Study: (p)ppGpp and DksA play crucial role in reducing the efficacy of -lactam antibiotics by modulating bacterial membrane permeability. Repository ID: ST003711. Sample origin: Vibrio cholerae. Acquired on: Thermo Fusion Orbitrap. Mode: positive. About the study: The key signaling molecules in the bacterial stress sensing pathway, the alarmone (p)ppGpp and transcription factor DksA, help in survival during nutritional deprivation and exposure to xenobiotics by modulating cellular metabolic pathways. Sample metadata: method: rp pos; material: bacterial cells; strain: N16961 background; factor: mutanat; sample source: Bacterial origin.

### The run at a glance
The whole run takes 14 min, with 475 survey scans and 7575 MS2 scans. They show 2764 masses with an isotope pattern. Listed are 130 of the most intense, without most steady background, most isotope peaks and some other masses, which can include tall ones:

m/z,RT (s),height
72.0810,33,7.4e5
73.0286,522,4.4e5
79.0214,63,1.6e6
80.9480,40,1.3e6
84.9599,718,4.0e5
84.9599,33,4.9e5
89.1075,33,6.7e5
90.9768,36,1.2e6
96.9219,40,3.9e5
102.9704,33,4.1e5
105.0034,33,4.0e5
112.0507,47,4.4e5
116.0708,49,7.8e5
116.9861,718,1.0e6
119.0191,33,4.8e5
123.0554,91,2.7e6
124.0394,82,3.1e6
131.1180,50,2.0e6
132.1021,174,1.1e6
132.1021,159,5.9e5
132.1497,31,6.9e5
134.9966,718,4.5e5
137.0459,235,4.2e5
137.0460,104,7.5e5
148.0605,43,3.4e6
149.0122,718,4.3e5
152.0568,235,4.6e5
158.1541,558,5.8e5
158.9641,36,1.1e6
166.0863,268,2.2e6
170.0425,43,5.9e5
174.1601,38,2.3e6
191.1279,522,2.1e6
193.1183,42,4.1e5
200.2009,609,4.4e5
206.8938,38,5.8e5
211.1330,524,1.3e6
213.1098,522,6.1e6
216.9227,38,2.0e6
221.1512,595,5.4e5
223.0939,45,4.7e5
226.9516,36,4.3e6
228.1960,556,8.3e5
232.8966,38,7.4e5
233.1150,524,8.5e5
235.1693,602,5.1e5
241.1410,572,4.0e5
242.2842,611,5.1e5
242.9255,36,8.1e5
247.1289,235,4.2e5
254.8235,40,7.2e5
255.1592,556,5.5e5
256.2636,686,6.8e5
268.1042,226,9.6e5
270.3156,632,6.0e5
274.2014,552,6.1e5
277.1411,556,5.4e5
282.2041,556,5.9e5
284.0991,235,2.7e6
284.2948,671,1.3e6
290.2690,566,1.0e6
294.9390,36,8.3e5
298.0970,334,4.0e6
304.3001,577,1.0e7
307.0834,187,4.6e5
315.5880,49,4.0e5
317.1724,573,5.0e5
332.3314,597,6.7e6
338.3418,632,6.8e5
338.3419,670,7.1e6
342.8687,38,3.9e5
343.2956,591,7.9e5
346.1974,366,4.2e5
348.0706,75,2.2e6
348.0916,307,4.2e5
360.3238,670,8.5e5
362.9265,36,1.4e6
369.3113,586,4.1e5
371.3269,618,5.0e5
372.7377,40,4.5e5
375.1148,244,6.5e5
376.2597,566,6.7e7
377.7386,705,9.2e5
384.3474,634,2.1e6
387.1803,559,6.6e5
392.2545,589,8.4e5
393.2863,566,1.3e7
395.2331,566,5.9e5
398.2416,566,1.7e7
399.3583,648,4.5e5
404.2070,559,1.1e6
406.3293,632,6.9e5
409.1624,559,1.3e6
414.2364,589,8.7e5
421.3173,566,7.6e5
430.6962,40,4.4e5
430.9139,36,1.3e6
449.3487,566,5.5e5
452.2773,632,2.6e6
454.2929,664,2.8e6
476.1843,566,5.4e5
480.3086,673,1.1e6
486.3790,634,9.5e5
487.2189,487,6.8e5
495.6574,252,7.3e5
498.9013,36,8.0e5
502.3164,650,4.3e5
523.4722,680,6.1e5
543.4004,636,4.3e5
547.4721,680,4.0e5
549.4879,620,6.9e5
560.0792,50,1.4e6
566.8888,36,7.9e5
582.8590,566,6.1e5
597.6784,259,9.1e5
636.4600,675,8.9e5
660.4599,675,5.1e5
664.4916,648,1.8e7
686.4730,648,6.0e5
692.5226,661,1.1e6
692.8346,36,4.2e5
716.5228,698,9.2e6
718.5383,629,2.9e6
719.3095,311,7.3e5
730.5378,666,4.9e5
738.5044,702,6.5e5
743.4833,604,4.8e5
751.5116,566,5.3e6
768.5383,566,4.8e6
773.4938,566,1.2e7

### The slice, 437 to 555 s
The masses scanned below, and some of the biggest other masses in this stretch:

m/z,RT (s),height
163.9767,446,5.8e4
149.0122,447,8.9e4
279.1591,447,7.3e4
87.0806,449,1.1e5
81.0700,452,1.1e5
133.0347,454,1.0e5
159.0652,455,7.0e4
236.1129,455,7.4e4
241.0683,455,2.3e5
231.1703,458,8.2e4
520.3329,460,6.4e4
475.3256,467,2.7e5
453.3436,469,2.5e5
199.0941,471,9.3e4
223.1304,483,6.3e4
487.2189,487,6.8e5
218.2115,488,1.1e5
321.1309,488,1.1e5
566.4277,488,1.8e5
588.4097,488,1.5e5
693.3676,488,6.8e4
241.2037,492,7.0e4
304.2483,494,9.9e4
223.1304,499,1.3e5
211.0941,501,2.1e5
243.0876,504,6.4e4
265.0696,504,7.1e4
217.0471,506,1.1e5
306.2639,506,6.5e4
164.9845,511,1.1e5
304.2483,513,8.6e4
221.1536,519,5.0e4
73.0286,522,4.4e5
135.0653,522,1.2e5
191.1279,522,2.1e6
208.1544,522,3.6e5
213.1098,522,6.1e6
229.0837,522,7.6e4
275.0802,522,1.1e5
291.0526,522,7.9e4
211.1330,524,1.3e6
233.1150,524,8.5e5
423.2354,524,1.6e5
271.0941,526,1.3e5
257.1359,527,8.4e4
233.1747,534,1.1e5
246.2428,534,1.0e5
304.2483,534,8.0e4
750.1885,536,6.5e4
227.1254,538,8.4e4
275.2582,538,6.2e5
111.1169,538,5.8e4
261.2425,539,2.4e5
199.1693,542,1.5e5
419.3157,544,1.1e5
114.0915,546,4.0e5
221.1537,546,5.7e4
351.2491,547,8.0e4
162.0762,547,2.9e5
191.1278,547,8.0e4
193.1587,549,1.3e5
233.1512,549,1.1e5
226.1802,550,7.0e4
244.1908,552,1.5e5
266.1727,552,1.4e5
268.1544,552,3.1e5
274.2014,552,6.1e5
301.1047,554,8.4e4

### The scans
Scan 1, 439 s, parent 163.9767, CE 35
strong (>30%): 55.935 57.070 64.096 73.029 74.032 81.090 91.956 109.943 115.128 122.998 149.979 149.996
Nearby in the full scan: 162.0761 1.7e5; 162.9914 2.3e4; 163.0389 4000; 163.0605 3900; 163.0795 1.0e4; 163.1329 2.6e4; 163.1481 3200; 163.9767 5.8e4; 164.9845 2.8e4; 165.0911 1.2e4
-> Likely iron adduct ion: FeC3H8O4+. This scan alone may not settle the call. (p = 0.83)

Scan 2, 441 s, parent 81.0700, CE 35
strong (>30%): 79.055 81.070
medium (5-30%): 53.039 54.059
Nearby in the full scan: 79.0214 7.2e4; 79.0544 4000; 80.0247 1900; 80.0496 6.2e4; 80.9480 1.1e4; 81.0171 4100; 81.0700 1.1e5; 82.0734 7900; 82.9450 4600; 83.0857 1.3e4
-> Ion formula probably C6H9+. May be an in-source fragment.

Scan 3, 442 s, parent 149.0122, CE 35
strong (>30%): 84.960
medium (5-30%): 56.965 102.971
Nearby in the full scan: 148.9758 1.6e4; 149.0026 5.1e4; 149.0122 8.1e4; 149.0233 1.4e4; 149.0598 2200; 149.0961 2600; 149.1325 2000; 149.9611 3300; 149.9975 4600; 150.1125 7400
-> Likely calcium adduct ion: CaC3H9O4+. (p = 0.96) The spectrum may be mixed.

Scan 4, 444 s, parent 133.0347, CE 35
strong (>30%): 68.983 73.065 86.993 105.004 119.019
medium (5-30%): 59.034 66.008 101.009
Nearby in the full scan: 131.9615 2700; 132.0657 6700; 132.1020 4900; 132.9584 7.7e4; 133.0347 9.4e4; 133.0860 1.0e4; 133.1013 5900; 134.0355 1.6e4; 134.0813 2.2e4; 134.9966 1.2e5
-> Likely magnesium adduct ion: MgC3H9O4+. (p = 0.97)

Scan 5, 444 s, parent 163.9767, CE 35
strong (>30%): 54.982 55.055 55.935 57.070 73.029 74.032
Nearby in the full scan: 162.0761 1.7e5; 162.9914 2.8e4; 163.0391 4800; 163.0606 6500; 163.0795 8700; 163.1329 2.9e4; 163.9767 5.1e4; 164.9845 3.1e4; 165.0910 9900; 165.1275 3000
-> Likely iron adduct ion: FeC3H8O4+. This scan alone may not settle the call. (p = 0.83)

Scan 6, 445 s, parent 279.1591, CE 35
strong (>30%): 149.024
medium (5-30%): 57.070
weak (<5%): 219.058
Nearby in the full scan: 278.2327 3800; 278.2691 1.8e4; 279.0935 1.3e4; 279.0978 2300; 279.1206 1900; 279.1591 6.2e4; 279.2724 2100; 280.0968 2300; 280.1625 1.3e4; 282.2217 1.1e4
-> Likely Dibutyl phthalate, CCCCOC(=O)c1ccccc1C(=O)OCCCC or a close isomer (C16H22O4, [M+H]+). (p = 0.82).
Assigned peaks: 57.070: C4H9+; 149.024: C8H5O3+

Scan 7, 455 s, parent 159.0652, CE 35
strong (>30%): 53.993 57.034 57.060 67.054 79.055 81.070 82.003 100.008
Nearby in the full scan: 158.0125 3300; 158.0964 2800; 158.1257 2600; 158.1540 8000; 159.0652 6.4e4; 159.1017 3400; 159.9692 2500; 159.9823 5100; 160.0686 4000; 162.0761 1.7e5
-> Composition C7H11O4+; not identified further. May be an in-source fragment. (p = 1.00).
Assigned peaks: 57.034: C3H5O+; 67.054: C5H7+; 79.055: C6H7+; 81.070: C6H9+

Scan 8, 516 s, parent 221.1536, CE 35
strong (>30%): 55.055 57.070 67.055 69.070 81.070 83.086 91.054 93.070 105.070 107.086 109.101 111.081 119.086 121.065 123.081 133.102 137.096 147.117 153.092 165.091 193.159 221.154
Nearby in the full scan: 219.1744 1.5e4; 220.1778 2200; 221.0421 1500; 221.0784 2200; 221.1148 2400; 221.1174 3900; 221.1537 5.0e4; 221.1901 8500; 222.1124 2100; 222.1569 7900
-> The ion at 111.081 would be the monomer if this is a proton-bound dimer. Mass differences fit CO to 193.159, C4H8 to 165.091, C5H8 to 153.092. By mass alone: 147.117 C11H15+, 137.096 C9H13O+, 133.102 C10H13+, 123.081 C8H11O+, 121.065 C8H9O+, 119.086 C9H11+, 111.081 C7H11O+, 109.101 C8H13+, 107.086 C8H11+, 105.070 C8H9+, 93.070 C7H9+, 91.054 C7H7+, 83.086 C6H11+, 81.070 C6H9+, 69.070 C5H9+, 67.055 C5H7+, 57.070 C4H9+, 55.055 C4H7+. Commonly read as 91.054 (benzyl or tropylium), though other structures fit.

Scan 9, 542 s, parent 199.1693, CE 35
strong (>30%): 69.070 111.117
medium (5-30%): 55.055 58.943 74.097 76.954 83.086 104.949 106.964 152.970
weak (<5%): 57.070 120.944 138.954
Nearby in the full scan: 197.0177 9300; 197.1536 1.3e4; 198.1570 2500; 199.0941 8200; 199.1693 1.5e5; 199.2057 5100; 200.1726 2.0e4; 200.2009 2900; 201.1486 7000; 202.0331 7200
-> Composition C12H23O2+; not identified further. (p = 1.00).
Assigned peaks: 55.055: C4H7+; 57.070: C4H9+; 69.070: C5H9+; 83.086: C6H11+; 111.117: C8H15+

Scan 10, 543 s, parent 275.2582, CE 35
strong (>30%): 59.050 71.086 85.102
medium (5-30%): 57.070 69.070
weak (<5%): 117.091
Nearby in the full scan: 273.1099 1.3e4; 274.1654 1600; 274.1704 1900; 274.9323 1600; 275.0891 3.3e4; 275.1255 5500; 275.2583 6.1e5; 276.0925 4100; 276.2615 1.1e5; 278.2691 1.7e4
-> Likely formula C16H34O3 ([M+H]+, ion C16H35O3+). (p = 0.99).
Assigned peaks: 57.070: C4H9+; 59.050: C3H7O+; 69.070: C5H9+; 71.086: C5H11+; 85.102: C6H13+; 117.091: C6H13O2+
Structure candidates for C16H34O3 [M+H]+, most likely first: 1-(1-decoxypropan-2-yloxy)propan-2-ol, CCCCCCCCCCOCC(C)OCC(C)O: 11%; CC(C)CCCC(C)CCOCC(C)OCC(C)O (in silico): 8%; other: 81%

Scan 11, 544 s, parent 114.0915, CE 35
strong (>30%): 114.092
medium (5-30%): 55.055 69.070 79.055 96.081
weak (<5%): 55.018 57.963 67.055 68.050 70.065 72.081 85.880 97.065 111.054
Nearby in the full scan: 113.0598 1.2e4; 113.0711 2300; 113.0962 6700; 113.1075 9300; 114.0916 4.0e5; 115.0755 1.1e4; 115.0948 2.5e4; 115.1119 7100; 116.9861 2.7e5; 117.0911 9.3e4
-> Composition C6H12NO+; not identified further. (p = 1.00).
Assigned peaks: 55.018: C3H3O+; 55.055: C4H7+; 67.055: C5H7+; 68.050: C4H6N+; 69.070: C5H9+; 70.065: C4H8N+; 72.081: C4H10N+; 79.055: C6H7+; 96.081: C6H10N+; 97.065: C6H9O+; 114.092: precursor

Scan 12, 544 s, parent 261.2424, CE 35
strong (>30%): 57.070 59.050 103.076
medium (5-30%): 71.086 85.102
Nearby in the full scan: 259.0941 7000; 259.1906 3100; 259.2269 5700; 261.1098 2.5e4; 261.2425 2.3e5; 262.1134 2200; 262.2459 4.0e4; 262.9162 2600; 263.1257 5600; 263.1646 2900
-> Likely formula C15H32O3 ([M+H]+, ion C15H33O3+). (p = 0.97).
Assigned peaks: 57.070: C4H9+; 59.050: C3H7O+; 71.086: C5H11+; 85.102: C6H13+; 103.076: C5H11O2+
Structure candidates for C15H32O3 [M+H]+, most likely first: 1-[2-(2-methoxyethoxy)ethoxy]decane, CCCCCCCCCCOCCOCCOC: 45%; other: 55%

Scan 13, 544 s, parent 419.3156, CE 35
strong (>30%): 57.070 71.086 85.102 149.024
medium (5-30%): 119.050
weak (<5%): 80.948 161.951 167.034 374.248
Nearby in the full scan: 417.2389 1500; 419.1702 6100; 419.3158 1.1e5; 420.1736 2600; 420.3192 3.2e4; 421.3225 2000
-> Formula only (level 4): C26H42O4, [M+H]+.
Assigned peaks: 57.070: C4H9+; 71.086: C5H11+; 85.102: C6H13+; 119.050: C8H7O+; 149.024: C8H5O3+; 167.034: C8H7O4+

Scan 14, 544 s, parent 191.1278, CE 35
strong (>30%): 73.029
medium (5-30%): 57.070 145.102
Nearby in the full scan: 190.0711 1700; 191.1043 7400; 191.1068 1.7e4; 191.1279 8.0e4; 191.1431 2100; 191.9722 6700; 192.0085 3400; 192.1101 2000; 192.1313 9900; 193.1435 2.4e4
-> Likely formula C9H18O4 ([M+H]+, ion C9H19O4+). (p = 0.94).
Assigned peaks: 57.070: C4H9+; 73.029: C3H5O2+
Structure candidates for C9H18O4 [M+H]+, most likely first: 2-(2-butoxyethoxy)ethyl formate, CCCCOCCOCCOC=O: 26%; other: 74%

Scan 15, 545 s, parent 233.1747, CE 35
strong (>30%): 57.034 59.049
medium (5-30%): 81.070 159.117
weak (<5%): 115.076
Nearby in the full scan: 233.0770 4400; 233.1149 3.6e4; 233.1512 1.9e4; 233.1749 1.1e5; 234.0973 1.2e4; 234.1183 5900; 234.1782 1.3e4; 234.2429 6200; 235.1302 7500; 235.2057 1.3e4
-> Composition C12H25O4+; not identified further. (p = 0.98).
Assigned peaks: 57.034: C3H5O+; 59.049: C3H7O+; 81.070: C6H9+; 115.076: C6H11O2+
Structure candidates, most likely first: C=CCOCC(C)OCC(C)OCC(C)O as [M+H]+: 5%; Tetrapropylene glycol, CC(O)COC(C)COC(C)COC(C)CO as [M+H-H2O]+: 5%; other: 90%

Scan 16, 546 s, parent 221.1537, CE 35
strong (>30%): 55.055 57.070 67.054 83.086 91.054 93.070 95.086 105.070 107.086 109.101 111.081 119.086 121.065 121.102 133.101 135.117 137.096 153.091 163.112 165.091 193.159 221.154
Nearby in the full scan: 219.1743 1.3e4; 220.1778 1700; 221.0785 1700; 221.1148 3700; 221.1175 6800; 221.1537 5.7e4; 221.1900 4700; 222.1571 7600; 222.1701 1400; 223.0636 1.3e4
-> Composition C14H21O2+; not identified further. (p = 1.00).
Assigned peaks: 55.055: C4H7+; 57.070: C4H9+; 67.054: C5H7+; 83.086: C6H11+; 91.054: C7H7+; 93.070: C7H9+; 95.086: C7H11+; 105.070: C8H9+; 107.086: C8H11+; 109.101: C8H13+; 111.081: C7H11O+; 119.086: C9H11+; 121.065: C8H9O+; 121.102: C9H13+; 133.101: C10H13+; 135.117: C10H15+; 137.096: C9H13O+; 153.091: C9H13O2+; 163.112: C11H15O+; 165.091: C10H13O2+; 193.159: C13H21O+; 221.154: precursor

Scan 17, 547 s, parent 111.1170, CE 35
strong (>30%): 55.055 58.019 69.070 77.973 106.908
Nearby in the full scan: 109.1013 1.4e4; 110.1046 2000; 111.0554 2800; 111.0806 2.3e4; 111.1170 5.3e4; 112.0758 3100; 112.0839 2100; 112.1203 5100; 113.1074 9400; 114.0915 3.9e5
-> Composition C8H15+; not identified further. (p = 1.00).
Assigned peaks: 55.055: C4H7+; 69.070: C5H9+

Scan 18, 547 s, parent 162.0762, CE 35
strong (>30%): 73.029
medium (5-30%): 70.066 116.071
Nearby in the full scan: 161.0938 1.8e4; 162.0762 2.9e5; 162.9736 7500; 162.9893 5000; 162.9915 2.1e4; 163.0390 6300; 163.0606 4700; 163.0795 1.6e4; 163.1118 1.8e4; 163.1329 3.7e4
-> Composition C6H12NO4+; not identified further. (p = 0.99).
Assigned peaks: 70.066: C4H8N+; 73.029: C3H5O2+; 116.071: C5H10NO2+

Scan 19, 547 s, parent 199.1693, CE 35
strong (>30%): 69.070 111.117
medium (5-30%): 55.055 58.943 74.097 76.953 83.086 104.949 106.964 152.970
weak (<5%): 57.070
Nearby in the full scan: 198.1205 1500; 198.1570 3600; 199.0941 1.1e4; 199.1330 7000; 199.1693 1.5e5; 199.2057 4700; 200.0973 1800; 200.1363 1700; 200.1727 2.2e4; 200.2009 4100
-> Composition C12H23O2+; not identified further. (p = 1.00).
Assigned peaks: 55.055: C4H7+; 57.070: C4H9+; 69.070: C5H9+; 83.086: C6H11+; 111.117: C8H15+

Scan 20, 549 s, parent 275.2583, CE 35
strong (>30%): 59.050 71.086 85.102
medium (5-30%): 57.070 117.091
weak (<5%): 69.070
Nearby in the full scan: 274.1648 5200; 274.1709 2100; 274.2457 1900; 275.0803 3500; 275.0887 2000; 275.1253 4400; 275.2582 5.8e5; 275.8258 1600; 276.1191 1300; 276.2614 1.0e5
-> Likely formula C16H34O3 ([M+H]+, ion C16H35O3+). (p = 0.99).
Assigned peaks: 57.070: C4H9+; 59.050: C3H7O+; 69.070: C5H9+; 71.086: C5H11+; 85.102: C6H13+; 117.091: C6H13O2+
Structure candidates for C16H34O3 [M+H]+, most likely first: 1-(1-decoxypropan-2-yloxy)propan-2-ol, CCCCCCCCCCOCC(C)OCC(C)O: 11%; CC(C)CCCC(C)CCOCC(C)OCC(C)O (in silico): 8%; other: 81%

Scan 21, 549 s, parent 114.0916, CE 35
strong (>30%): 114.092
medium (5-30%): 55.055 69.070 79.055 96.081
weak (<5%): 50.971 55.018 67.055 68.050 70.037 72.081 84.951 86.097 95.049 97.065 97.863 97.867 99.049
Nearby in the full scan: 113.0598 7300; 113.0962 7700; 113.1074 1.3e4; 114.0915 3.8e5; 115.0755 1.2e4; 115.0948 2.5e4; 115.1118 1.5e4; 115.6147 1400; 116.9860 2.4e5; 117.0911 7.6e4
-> Composition C6H12NO+; not identified further. (p = 1.00).
Assigned peaks: 55.018: C3H3O+; 55.055: C4H7+; 67.055: C5H7+; 68.050: C4H6N+; 69.070: C5H9+; 72.081: C4H10N+; 79.055: C6H7+; 86.097: C5H12N+; 96.081: C6H10N+; 97.065: C6H9O+; 114.092: precursor

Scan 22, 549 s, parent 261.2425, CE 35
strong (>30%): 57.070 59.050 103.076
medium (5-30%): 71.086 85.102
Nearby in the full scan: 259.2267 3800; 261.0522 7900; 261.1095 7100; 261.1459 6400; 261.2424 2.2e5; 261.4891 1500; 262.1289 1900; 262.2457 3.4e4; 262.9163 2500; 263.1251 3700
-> Likely formula C15H32O3 ([M+H]+, ion C15H33O3+). (p = 0.97).
Assigned peaks: 57.070: C4H9+; 59.050: C3H7O+; 71.086: C5H11+; 85.102: C6H13+; 103.076: C5H11O2+
Structure candidates for C15H32O3 [M+H]+, most likely first: 1-[2-(2-methoxyethoxy)ethoxy]decane, CCCCCCCCCCOCCOCCOC: 45%; other: 55%

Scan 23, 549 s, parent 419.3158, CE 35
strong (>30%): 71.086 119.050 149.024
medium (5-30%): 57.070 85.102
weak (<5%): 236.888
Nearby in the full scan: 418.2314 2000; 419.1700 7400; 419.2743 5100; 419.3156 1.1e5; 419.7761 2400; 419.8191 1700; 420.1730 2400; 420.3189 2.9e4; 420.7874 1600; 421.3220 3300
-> Formula only (level 4): C26H42O4, [M+H]+.
Assigned peaks: 57.070: C4H9+; 71.086: C5H11+; 85.102: C6H13+; 119.050: C8H7O+; 149.024: C8H5O3+

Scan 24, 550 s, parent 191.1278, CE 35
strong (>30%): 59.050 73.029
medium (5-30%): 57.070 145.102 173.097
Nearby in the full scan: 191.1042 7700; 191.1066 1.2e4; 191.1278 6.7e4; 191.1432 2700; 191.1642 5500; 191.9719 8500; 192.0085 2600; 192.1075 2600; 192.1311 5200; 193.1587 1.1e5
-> Likely formula C9H18O4 ([M+H]+, ion C9H19O4+). (p = 0.90).
Assigned peaks: 57.070: C4H9+; 59.050: C3H7O+; 73.029: C3H5O2+
Structure candidates for C9H18O4 [M+H]+, most likely first: 2-(2-butoxyethoxy)ethyl formate, CCCCOCCOCCOC=O: 25%; other: 75%

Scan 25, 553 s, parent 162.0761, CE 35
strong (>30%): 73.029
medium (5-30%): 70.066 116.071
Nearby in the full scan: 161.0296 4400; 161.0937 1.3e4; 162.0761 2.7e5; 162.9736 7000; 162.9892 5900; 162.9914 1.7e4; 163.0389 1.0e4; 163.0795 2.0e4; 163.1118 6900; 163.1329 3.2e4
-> Composition C6H12NO4+; not identified further. (p = 0.99).
Assigned peaks: 70.066: C4H8N+; 73.029: C3H5O2+; 116.071: C5H10NO2+

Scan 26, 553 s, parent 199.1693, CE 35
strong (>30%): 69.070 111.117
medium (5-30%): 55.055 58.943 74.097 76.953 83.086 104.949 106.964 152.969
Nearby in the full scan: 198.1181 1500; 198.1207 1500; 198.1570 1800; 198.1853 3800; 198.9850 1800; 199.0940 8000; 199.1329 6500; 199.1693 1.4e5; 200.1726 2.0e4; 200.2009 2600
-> Composition C12H23O2+; not identified further. (p = 1.00).
Assigned peaks: 55.055: C4H7+; 69.070: C5H9+; 83.086: C6H11+; 111.117: C8H15+

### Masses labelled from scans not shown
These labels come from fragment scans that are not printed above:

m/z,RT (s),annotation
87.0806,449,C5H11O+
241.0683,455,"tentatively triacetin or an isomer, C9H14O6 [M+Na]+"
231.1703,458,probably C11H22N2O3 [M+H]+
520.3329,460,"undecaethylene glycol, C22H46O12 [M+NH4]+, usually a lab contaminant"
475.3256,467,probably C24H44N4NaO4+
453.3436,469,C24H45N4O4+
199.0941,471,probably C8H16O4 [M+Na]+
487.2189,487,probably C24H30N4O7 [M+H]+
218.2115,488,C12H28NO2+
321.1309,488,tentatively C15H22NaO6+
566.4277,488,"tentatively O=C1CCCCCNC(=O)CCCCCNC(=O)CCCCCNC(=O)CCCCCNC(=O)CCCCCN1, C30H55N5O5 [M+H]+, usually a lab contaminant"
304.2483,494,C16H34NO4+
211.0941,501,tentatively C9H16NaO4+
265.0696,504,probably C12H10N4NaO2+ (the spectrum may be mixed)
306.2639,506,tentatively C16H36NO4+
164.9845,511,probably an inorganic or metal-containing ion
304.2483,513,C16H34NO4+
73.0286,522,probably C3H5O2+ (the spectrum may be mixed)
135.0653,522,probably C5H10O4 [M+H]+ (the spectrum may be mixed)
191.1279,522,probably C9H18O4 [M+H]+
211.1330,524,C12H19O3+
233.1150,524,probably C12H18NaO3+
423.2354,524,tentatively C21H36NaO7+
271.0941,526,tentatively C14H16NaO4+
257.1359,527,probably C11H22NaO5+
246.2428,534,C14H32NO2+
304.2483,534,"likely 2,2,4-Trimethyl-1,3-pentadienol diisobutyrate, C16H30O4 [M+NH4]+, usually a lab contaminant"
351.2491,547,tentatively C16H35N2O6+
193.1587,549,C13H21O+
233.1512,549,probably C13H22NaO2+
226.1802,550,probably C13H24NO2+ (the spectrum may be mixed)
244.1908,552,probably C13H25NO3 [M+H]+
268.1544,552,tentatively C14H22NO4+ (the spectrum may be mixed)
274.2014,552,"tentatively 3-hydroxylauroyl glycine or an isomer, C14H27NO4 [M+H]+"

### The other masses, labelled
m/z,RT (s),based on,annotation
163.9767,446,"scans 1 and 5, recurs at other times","probably an iron adduct ion (perhaps background, or a peak's tail)"
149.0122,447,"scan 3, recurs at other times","probably a calcium adduct ion (perhaps background, or a peak's tail)"
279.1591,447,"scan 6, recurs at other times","likely Dibutyl phthalate or an isomer, C16H22O4 [M+H]+, usually a lab contaminant (perhaps background, or a peak's tail)"
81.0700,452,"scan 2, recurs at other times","tentatively C6H9+ (perhaps background, or a peak's tail)"
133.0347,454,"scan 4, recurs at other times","probably a magnesium adduct ion (perhaps background, or a peak's tail)"
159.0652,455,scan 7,C7H11O4+
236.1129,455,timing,probably [M+NH4]+ of the molecule that gives 241.0683 (tentatively triacetin or an isomer)
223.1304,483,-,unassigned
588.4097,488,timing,"probably [M+Na]+ of the molecule that gives 566.4277 (C30H55N5O5), usually a lab contaminant"
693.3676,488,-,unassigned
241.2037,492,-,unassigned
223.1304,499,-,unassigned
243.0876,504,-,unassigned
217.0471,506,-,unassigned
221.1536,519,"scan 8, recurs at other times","unassigned (perhaps background, or a peak's tail)"
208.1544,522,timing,probably [M+NH4]+ of the molecule that gives 191.1279 (C9H18O4)
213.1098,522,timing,probably [M+Na]+ of the molecule that gives 191.1279 (C9H18O4)
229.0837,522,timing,probably [M+K]+ of the molecule that gives 191.1279 (C9H18O4)
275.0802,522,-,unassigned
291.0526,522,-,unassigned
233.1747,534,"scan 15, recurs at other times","C12H25O4+ (perhaps background, or a peak's tail)"
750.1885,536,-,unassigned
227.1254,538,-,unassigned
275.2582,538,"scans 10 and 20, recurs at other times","probably C16H34O3 [M+H]+ (perhaps background, or a peak's tail)"
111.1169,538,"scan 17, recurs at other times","C8H15+ (perhaps background, or a peak's tail)"
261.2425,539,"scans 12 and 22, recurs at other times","probably C15H32O3 [M+H]+ (perhaps background, or a peak's tail)"
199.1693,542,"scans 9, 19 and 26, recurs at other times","C12H23O2+ (perhaps background, or a peak's tail)"
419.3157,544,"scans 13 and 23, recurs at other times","probably C26H42O4 [M+H]+ (perhaps background, or a peak's tail)"
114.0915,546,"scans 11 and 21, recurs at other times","C6H12NO+ (perhaps background, or a peak's tail)"
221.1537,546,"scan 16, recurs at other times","C14H21O2+ (perhaps background, or a peak's tail)"
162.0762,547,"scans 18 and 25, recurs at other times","C6H12NO4+ (perhaps background, or a peak's tail)"
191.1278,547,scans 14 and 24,probably C9H18O4 [M+H]+
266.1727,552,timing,probably [M+Na]+ of the molecule that gives 244.1908 (C13H25NO3)
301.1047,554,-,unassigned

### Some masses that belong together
- At 455 s, 2 masses probably come from one molecule, tentatively triacetin or an isomer (C9H14O6): 241.0683 [M+Na]+ and 236.1129 [M+NH4]+.
- At 488 s, 2 masses probably come from one molecule, tentatively O=C1CCCCCNC(=O)CCCCCNC(=O)CCCCCNC(=O)CCCCCNC(=O)CCCCCN1 (C30H55N5O5), usually a lab contaminant: 566.4277 [M+H]+ and 588.4097 [M+Na]+.
- At 522 s, 4 masses probably come from one molecule, C9H18O4: 191.1279 [M+H]+, 213.1098 [M+Na]+, 208.1544 [M+NH4]+ and 229.0837 [M+K]+.
- At 552 s, 2 masses probably come from one molecule, C13H25NO3: 244.1908 [M+H]+ and 266.1727 [M+Na]+.